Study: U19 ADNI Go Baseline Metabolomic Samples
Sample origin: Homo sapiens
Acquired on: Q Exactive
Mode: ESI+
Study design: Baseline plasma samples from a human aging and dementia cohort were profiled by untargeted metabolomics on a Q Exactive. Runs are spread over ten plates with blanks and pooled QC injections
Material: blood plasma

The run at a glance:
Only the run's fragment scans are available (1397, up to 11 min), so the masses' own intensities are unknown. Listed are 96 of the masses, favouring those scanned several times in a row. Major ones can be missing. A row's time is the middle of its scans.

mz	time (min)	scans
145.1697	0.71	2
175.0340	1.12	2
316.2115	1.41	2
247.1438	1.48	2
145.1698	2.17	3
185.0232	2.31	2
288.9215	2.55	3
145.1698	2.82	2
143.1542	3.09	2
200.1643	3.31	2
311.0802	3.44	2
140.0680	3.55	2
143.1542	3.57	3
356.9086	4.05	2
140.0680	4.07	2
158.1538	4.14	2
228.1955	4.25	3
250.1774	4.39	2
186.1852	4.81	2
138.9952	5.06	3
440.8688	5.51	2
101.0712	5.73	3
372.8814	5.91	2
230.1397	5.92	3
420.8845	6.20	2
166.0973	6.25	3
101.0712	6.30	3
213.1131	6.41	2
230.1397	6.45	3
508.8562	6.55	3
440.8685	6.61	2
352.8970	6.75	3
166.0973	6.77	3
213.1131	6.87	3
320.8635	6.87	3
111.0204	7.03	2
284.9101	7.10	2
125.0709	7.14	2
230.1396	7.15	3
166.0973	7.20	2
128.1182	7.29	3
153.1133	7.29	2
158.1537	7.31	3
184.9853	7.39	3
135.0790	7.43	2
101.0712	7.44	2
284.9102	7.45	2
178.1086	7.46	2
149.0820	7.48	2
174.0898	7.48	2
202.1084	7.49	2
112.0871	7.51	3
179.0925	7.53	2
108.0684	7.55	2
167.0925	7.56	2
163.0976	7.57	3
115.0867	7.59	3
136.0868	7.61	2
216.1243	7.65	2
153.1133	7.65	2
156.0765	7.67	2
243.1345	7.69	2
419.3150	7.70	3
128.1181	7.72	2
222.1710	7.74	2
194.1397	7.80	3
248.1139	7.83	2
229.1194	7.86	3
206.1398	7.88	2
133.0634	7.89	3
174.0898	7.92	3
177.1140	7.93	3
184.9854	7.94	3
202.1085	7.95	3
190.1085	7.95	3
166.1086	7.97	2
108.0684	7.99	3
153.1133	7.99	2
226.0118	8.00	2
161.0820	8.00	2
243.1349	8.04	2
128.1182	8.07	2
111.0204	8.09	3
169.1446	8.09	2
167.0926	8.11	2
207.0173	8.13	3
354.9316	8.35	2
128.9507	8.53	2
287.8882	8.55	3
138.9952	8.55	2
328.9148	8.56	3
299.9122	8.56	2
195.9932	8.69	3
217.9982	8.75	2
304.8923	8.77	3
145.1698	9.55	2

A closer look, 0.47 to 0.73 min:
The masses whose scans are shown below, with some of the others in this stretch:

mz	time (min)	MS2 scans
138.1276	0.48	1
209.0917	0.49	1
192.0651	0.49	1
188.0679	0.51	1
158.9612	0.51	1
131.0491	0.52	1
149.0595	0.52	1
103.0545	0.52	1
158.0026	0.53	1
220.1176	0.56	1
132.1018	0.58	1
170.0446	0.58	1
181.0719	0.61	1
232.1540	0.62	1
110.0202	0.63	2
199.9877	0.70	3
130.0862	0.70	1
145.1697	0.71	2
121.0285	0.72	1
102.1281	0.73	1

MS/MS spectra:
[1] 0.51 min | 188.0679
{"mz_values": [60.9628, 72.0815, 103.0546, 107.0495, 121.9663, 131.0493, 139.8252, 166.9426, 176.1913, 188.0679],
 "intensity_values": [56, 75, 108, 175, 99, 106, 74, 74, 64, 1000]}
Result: Tentative composition C9H11NNaO2+. This scan alone may not settle the call.

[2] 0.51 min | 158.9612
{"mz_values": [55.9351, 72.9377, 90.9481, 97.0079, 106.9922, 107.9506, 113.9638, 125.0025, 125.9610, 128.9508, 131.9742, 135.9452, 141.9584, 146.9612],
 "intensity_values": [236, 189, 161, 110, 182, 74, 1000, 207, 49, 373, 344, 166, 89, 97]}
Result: Reads as inorganic or metal-containing ion. (p = 0.80)

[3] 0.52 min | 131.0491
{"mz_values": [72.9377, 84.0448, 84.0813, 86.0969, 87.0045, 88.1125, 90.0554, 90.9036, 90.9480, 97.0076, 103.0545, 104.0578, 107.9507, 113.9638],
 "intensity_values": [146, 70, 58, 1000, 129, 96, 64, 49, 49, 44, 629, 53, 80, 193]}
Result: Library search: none. No formula scored well. Neutral losses: CO to 103.0545. Fragments with one fitting formula: 103.0545 C8H7+, 84.0813 C5H10N+.

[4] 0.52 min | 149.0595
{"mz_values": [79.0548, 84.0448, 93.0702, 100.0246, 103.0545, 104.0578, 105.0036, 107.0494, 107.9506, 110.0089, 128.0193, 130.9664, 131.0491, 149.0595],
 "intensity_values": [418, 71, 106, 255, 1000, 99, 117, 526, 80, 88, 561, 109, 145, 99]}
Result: C9H9O2+; most likely C9H8O2 as [M+H]+. No structure assigned. (p = 0.81).
Annotated peaks:
  79.0548 C6H7+ (C3H2O2 lost)
  93.0702 C7H9+ (C2O2 lost)
  103.0545 C8H7+ (CH2O2 lost)
  107.0494 C7H7O+ (C2H2O lost)
  131.0491 C9H7O+ (H2O lost)
  149.0595 precursor
Candidates, with the chance of each:
  O=C(O)CC(O)c1ccccc1 as [M+H-H2O]+, p=0.16
  3-Isochromanone, O=C1Cc2ccccc2CO1 as [M+H]+, p=0.03
  something else, p=0.81

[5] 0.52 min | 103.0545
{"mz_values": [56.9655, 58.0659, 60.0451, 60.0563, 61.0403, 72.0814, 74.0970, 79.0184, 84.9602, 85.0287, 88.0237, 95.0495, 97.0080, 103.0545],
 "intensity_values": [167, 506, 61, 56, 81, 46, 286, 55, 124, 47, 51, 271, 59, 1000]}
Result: Tentative composition C8H7+. May be an in-source fragment.

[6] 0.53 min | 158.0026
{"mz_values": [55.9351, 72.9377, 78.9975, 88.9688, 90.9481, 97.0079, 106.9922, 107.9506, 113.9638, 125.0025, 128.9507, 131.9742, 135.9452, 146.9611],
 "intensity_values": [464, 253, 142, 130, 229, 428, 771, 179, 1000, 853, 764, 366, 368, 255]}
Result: Reads as inorganic or metal-containing ion. This scan alone may not settle the call. (p = 0.78)

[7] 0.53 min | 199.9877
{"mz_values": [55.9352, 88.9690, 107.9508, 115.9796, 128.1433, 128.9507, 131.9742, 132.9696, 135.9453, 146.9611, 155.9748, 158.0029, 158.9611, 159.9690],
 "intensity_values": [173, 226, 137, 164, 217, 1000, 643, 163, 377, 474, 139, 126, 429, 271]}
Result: Reads as inorganic or metal-containing ion. (p = 0.80)

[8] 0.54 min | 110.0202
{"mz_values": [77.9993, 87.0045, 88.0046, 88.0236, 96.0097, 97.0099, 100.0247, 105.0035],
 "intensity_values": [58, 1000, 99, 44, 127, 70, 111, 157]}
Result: Reads as inorganic or metal-containing ion. (p = 0.91)

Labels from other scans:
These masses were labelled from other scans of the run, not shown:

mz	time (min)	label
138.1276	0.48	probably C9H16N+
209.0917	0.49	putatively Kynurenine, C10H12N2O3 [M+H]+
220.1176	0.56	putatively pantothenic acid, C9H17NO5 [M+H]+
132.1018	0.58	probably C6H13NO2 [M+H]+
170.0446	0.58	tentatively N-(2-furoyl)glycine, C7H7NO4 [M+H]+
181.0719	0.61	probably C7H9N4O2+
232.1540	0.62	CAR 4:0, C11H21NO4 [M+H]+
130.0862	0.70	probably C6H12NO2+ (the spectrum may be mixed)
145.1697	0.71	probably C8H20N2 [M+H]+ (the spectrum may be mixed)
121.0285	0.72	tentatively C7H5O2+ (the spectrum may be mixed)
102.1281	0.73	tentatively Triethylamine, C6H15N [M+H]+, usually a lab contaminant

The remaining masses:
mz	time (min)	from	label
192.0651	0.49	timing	probably [M+H-NH3]+ of the molecule that gives 209.0917 (putatively Kynurenine)
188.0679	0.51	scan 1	tentatively C9H11NNaO2+
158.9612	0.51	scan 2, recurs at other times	probably an inorganic or metal-containing ion (perhaps background, or a peak's tail)
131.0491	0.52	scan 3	unknown
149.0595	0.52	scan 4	probably C9H8O2 [M+H]+
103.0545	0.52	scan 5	tentatively C8H7+
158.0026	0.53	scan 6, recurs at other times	probably an inorganic or metal-containing ion (perhaps background, or a peak's tail)
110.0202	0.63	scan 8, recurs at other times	probably an inorganic or metal-containing ion (perhaps background, or a peak's tail)
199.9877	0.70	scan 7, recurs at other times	probably an inorganic or metal-containing ion (perhaps background, or a peak's tail)

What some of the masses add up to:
- At 0.49 min, 2 masses probably come from one molecule, putatively Kynurenine (C10H12N2O3): 209.0917 [M+H]+ and 192.0651 [M+H-NH3]+.